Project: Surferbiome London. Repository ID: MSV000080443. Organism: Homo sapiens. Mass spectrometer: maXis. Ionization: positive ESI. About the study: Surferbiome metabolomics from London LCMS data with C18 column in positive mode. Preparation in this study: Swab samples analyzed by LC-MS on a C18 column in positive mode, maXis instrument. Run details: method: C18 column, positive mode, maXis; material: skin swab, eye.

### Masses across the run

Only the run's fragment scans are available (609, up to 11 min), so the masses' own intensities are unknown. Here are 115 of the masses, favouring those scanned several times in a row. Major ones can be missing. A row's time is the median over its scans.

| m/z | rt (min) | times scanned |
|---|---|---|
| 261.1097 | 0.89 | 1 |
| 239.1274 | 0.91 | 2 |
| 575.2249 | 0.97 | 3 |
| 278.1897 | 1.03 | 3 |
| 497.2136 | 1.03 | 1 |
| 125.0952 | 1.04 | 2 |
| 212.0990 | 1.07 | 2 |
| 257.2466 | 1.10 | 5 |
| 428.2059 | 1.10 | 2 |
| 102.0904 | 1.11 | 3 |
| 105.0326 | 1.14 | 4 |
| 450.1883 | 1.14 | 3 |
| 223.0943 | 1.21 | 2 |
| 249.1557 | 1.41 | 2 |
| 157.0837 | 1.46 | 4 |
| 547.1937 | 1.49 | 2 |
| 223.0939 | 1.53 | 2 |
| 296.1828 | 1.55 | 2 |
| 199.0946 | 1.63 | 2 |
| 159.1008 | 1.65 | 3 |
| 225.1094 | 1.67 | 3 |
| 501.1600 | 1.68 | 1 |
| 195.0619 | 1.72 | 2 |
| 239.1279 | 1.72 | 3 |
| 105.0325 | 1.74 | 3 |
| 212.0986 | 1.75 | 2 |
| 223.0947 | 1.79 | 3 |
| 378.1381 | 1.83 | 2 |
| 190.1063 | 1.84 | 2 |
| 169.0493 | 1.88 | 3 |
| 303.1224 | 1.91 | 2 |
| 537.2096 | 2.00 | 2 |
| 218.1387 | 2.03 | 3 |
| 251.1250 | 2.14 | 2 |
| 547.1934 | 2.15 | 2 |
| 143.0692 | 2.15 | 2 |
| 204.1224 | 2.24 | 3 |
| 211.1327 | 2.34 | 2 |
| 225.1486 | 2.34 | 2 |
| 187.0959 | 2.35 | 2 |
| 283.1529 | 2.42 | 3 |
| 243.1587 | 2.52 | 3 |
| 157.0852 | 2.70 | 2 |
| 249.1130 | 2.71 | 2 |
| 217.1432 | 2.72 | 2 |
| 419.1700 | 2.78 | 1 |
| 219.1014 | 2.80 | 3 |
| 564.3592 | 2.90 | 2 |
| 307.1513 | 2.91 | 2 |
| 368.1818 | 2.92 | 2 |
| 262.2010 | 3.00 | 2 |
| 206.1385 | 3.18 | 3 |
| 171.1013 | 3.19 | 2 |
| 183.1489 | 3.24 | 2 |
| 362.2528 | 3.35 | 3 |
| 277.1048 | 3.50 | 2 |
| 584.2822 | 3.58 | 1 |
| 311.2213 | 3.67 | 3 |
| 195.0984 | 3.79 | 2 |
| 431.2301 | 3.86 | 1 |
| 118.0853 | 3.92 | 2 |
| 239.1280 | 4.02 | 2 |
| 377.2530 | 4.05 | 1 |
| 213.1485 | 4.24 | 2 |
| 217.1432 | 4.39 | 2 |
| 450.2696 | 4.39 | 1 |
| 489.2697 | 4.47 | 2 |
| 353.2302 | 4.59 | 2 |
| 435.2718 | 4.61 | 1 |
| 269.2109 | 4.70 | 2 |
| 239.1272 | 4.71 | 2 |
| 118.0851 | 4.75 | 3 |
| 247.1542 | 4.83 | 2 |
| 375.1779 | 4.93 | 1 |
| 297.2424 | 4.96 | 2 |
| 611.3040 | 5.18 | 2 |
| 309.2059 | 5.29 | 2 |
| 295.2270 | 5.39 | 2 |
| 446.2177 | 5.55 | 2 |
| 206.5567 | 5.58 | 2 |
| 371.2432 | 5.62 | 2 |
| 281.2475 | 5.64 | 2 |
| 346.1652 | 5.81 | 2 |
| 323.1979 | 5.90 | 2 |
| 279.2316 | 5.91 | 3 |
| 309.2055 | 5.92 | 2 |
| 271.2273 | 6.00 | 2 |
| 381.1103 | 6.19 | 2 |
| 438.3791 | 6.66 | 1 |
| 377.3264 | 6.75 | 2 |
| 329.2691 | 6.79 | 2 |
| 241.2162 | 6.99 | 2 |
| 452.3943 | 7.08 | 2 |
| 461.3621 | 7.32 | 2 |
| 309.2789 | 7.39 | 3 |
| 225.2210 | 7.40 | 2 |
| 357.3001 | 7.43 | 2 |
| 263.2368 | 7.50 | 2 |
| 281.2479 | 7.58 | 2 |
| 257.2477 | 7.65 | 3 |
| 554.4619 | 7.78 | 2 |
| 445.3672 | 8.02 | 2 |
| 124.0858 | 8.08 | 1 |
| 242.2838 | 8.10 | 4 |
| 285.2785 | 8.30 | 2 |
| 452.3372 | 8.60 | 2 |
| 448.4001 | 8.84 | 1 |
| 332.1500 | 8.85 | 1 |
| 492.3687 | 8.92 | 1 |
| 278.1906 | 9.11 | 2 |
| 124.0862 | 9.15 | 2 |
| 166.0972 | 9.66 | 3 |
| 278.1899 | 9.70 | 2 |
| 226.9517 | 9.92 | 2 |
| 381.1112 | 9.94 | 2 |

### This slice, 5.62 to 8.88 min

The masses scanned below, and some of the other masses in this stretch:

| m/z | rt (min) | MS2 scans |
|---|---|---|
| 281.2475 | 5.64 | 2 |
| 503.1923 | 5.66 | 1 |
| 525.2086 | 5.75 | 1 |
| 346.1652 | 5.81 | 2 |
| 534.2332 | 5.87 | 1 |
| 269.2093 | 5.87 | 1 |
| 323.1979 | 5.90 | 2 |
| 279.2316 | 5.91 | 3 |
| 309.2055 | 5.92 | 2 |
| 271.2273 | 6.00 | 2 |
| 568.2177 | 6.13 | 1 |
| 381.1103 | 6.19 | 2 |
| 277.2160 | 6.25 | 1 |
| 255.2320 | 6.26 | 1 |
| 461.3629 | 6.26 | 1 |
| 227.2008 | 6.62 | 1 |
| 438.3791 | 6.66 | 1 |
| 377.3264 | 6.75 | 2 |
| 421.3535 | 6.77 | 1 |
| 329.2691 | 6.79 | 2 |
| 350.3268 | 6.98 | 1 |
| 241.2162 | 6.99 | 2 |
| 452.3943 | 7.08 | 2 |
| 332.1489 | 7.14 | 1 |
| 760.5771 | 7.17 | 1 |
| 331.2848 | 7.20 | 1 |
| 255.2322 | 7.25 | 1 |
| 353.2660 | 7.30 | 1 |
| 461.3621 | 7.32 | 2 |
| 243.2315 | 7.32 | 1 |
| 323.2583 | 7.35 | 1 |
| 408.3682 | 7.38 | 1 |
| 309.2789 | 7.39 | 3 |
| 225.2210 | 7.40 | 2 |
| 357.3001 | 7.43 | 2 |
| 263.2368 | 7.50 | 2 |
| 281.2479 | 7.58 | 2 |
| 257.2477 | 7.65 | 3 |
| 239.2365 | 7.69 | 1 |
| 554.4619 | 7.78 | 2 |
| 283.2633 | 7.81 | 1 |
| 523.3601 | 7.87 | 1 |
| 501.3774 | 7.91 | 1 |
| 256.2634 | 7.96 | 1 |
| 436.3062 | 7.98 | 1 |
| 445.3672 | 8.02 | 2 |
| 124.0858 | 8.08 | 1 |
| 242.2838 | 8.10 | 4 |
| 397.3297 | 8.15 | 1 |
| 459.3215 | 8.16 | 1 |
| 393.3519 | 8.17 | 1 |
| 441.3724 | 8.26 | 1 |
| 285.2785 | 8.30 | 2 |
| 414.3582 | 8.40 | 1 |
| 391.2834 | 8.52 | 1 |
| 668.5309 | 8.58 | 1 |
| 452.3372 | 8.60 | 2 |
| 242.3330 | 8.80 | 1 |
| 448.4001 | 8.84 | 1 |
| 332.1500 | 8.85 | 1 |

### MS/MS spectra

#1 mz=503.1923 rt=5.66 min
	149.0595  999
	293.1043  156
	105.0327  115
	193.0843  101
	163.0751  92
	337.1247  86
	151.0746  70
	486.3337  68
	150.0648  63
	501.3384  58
Likely formula C26H30O10 ([M+H]+, ion C26H31O10+). This scan alone may not settle the call. Confidence 0.90.
Candidates for C26H30O10 [M+H]+, with the chance of each: O=C(CCC(=O)OCCOCCOC(=O)c1ccccc1)OCCOCCOC(=O)c1ccccc1 (in silico): 0.20; not listed: 0.80
Peak formulas, by exact mass: 337.1247: C17H21O7+; 193.0843: C11H13O3+; 163.0751: C10H11O2+; 151.0746: C9H11O2+; 149.0595: C9H9O2+; 105.0327: C7H5O+

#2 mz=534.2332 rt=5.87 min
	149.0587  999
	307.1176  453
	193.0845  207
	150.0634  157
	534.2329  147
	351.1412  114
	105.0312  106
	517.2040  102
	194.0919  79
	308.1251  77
Likely formula C27H32O10 ([M+NH4]+, ion C27H36NO10+). Confidence 0.93.
Candidates for C27H32O10 [M+NH4]+, with the chance of each: O=C(CCCC(=O)OCCOCCOC(=O)c1ccccc1)OCCOCCOC(=O)c1ccccc1 (in silico): 0.20; not listed: 0.80
Peak formulas, by exact mass: 534.2329: C27H36NO10+ (precursor); 517.2040: C27H33O10+; 351.1412: C18H23O7+; 308.1251: C19H18NO3+; 307.1176: C16H19O6+; 193.0845: C11H13O3+; 149.0587: C9H9O2+

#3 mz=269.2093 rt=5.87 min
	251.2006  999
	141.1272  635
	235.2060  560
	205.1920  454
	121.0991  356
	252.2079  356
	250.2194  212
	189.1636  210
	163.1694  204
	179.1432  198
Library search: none. No formula scored well. Neutral losses: CH2O2 + H2O to 205.1920. Small ions: 141.1272 C9H17O+.

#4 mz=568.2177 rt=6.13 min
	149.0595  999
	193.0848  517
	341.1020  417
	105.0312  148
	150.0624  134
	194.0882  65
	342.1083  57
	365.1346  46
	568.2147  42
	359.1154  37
Likely formula C30H30O10 ([M+NH4]+, ion C30H34NO10+). Confidence 0.95.
Candidates for C30H30O10 [M+NH4]+, with the chance of each: O=C(OCCOCCOC(=O)c1ccccc1C(=O)OCCOCCOC(=O)c1ccccc1)c1ccccc1 (in silico): 0.15; O=C(OCCOCCOC(=O)c1ccc(C(=O)OCCOCCOC(=O)c2ccccc2)cc1)c1ccccc1 (in silico): 0.06; not listed: 0.79
Peak formulas, by exact mass: 568.2147: C30H34NO10+ (precursor); 365.1346: C22H21O5+; 341.1020: C19H17O6+; 193.0848: C11H13O3+; 149.0595: C9H9O2+

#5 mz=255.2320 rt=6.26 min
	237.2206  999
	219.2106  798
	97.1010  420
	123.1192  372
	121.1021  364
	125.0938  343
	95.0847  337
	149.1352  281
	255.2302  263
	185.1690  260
The ion is C16H31O2+. Some main peaks are unassigned, so the spectrum may be mixed.

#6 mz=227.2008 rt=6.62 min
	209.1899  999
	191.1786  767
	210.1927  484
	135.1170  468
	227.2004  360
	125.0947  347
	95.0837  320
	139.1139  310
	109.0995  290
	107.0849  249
The ion is C14H27O2+. This scan alone may not settle the call.

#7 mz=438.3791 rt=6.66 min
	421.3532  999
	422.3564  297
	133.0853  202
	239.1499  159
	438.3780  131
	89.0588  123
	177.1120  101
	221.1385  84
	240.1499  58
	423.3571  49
Likely formula C23H48O6 ([M+NH4]+, ion C23H52NO6+). Confidence 0.96.
Candidates for C23H48O6 [M+NH4]+, with the chance of each: 2-[2-[2-[2-(2-tridecoxyethoxy)ethoxy]ethoxy]ethoxy]ethanol, CCCCCCCCCCCCCOCCOCCOCCOCCOCCO: 0.37; CCCCCCCCCCC(C)COCCOCCOCCOCCOCCO (in silico): 0.03; not listed: 0.60
Peak formulas, by exact mass: 438.3780: C23H52NO6+ (precursor); 421.3532: C23H49O6+

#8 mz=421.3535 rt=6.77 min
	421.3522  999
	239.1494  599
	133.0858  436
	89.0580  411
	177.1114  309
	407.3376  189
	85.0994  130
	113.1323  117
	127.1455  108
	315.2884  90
Likely formula C23H48O6 ([M+H]+, ion C23H49O6+). Confidence 0.93. Likely class: Organooxygen compounds.
Candidates for C23H48O6 [M+H]+, with the chance of each: 2-[2-[2-[2-(2-tridecoxyethoxy)ethoxy]ethoxy]ethoxy]ethanol, CCCCCCCCCCCCCOCCOCCOCCOCCOCCO: 0.46; CC(C)CC(C)CC(C)CC(C)COCCOCCOCCOCCOCCO: 0.04; CC(C)CC(C)CCCC(C)CCOCCOCCOCCOCCOCCO: 0.03; not listed: 0.47
Peak formulas, by exact mass: 421.3522: C23H49O6+ (precursor); 407.3376: C22H47O6+; 315.2884: C19H39O3+; 239.1494: C10H23O6+; 113.1323: C8H17+

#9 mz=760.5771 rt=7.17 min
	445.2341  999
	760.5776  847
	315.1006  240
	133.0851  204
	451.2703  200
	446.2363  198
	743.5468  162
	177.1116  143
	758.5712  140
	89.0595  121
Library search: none. No formula scored well. Neutral losses: NH3 to 743.5468. Small ions: 89.0595 C4H9O2+.

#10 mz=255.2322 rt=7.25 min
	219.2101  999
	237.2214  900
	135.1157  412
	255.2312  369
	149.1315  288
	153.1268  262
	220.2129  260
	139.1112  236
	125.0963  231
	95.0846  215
The ion is C16H31O2+. Confidence 1.00.
Peak formulas, by exact mass: 255.2312: C16H31O2+ (precursor); 237.2214: C16H29O+; 219.2101: C16H27+; 153.1268: C10H17O+; 139.1112: C9H15O+; 135.1157: C10H15+; 125.0963: C8H13O+; 95.0846: C7H11+

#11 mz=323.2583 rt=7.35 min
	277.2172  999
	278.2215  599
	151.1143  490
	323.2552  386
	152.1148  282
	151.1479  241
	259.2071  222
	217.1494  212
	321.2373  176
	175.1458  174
Tentative composition C20H35O3+. Some main peaks are unassigned, so the spectrum may be mixed.

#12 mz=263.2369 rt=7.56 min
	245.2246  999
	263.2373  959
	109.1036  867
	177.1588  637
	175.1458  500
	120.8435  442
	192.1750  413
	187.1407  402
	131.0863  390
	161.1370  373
The ion is C18H31O+. Some main peaks are unassigned, so the spectrum may be mixed.

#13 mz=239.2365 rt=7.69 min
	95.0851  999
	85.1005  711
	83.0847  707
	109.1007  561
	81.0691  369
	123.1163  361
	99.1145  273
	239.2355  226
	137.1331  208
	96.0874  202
The ion is C16H31O+. Confidence 1.00.
Peak formulas, by exact mass: 239.2355: C16H31O+ (precursor); 123.1163: C9H15+; 109.1007: C8H13+; 95.0851: C7H11+; 85.1005: C6H13+; 83.0847: C6H11+; 81.0691: C6H9+

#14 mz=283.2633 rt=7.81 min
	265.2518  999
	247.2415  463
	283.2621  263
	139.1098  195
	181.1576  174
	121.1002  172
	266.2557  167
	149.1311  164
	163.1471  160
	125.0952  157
The ion is C18H35O2+. Confidence 1.00.
Peak formulas, by exact mass: 283.2621: C18H35O2+ (precursor); 265.2518: C18H33O+; 247.2415: C18H31+; 181.1576: C12H21O+; 149.1311: C11H17+; 125.0952: C8H13O+; 121.1002: C9H13+

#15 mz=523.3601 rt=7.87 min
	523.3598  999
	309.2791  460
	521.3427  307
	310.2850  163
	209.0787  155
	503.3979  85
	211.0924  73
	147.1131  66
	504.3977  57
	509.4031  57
Tentative composition C28H52NaO7+.
Peak formulas, by exact mass: 523.3598: C28H52NaO7+ (precursor); 309.2791: C20H37O2+; 211.0924: C9H16NaO4+

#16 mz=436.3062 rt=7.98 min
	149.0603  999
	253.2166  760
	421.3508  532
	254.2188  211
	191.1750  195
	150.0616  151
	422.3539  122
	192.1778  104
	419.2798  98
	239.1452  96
Tentative composition C25H42NO5+.

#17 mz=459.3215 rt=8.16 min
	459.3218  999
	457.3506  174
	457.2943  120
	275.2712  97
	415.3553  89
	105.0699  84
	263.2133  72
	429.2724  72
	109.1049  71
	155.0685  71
Tentative composition C30H44NaO2+. Another ion of the same compound would help confirm this.

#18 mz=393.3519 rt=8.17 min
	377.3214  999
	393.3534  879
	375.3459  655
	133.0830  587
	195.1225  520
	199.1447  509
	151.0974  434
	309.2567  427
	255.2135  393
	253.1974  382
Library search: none. No formula scored well.

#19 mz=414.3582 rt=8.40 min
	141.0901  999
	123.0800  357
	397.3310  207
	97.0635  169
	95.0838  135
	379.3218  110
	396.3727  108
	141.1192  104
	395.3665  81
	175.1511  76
The ion is C24H48NO4+. Confidence 0.99. Likely class: Fatty Acyls.
Peak formulas, by exact mass: 397.3310: C24H45O4+; 141.0901: C8H13O2+; 123.0800: C8H11O+; 97.0635: C6H9O+

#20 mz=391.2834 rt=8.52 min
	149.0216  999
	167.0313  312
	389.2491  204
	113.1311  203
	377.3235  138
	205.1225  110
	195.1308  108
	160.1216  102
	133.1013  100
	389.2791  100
Likely formula C24H38O4 ([M+H]+, ion C24H39O4+). Some main peaks are unassigned, so the spectrum may be mixed.

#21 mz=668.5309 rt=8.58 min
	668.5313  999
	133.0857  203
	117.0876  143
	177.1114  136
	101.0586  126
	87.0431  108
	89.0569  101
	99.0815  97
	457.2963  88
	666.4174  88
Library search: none. No formula scored well. Small ions: 133.0857 C6H13O3+, 87.0431 C4H7O2+. Often a marker: 133.0857 (polyethylene glycol unit); isomers are possible.

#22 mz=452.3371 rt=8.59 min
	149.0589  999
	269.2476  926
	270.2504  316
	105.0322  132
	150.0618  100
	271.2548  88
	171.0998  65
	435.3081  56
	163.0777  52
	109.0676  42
Tentative composition C26H46NO5+. This scan alone may not settle the call. Confidence 0.85.
Peak formulas, by exact mass: 435.3081: C26H43O5+; 269.2476: C17H33O2+; 149.0589: C9H9O2+; 105.0322: C7H5O+

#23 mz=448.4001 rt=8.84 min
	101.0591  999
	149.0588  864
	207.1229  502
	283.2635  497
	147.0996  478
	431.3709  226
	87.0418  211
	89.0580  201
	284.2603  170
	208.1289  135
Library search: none. No formula scored well. Neutral losses: NH3 to 431.3709.

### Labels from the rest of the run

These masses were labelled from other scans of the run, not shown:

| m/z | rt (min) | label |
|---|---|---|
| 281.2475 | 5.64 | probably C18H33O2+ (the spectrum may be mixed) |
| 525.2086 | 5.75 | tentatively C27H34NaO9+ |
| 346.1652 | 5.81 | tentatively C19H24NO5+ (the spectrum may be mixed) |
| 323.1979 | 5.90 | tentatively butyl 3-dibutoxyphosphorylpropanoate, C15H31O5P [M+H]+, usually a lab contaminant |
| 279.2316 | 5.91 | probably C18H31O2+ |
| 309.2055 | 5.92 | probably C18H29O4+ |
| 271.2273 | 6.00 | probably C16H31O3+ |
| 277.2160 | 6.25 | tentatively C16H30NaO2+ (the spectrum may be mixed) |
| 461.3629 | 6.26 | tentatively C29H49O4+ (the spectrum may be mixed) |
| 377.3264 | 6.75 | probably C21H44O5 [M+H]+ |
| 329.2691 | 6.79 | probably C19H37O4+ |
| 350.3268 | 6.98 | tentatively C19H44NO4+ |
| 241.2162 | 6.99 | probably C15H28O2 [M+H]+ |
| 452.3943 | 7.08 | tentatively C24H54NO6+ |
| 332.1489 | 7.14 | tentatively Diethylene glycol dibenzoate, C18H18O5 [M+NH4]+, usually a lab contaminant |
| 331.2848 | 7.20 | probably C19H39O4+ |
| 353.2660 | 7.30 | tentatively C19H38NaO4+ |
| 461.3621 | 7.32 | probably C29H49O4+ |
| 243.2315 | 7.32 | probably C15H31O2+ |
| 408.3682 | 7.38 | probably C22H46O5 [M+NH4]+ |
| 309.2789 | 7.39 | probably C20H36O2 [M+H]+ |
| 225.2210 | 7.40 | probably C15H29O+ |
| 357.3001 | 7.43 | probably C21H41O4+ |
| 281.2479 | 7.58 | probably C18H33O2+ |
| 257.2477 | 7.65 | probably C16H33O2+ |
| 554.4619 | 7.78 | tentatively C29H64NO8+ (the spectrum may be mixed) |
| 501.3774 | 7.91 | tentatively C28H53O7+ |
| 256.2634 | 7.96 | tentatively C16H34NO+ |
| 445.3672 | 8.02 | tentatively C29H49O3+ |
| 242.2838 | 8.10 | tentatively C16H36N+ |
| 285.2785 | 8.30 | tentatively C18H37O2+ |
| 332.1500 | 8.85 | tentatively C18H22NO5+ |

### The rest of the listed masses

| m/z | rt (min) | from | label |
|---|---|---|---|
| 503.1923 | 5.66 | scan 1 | probably C26H30O10 [M+H]+ |
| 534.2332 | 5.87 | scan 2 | probably C27H32O10 [M+NH4]+ |
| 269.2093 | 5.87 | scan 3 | unknown |
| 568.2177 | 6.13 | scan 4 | probably C30H30O10 [M+NH4]+ |
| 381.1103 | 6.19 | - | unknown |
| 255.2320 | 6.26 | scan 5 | probably C16H31O2+ (the spectrum may be mixed) |
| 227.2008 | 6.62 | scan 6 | probably C14H27O2+ |
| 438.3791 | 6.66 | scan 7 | probably C23H48O6 [M+NH4]+ |
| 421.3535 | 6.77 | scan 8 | probably C23H48O6 [M+H]+ |
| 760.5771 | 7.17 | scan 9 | unknown |
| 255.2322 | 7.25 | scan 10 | C16H31O2+ |
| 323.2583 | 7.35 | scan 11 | tentatively C20H35O3+ (the spectrum may be mixed) |
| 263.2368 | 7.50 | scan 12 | probably C18H31O+ (the spectrum may be mixed) |
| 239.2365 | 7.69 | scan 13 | C16H31O+ |
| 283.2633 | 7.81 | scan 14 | C18H35O2+ |
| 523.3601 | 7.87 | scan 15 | tentatively C28H52NaO7+ |
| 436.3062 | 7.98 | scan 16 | tentatively C25H42NO5+ |
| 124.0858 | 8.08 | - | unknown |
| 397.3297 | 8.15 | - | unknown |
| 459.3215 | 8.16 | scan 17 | tentatively C30H44NaO2+ |
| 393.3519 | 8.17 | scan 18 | unknown |
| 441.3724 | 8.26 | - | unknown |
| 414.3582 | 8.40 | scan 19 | C24H48NO4+ |
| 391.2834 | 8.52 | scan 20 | probably C24H38O4 [M+H]+ (the spectrum may be mixed) |
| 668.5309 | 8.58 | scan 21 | unknown |
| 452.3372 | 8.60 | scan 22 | tentatively C26H46NO5+ |
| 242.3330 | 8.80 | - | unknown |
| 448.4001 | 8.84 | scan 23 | unknown |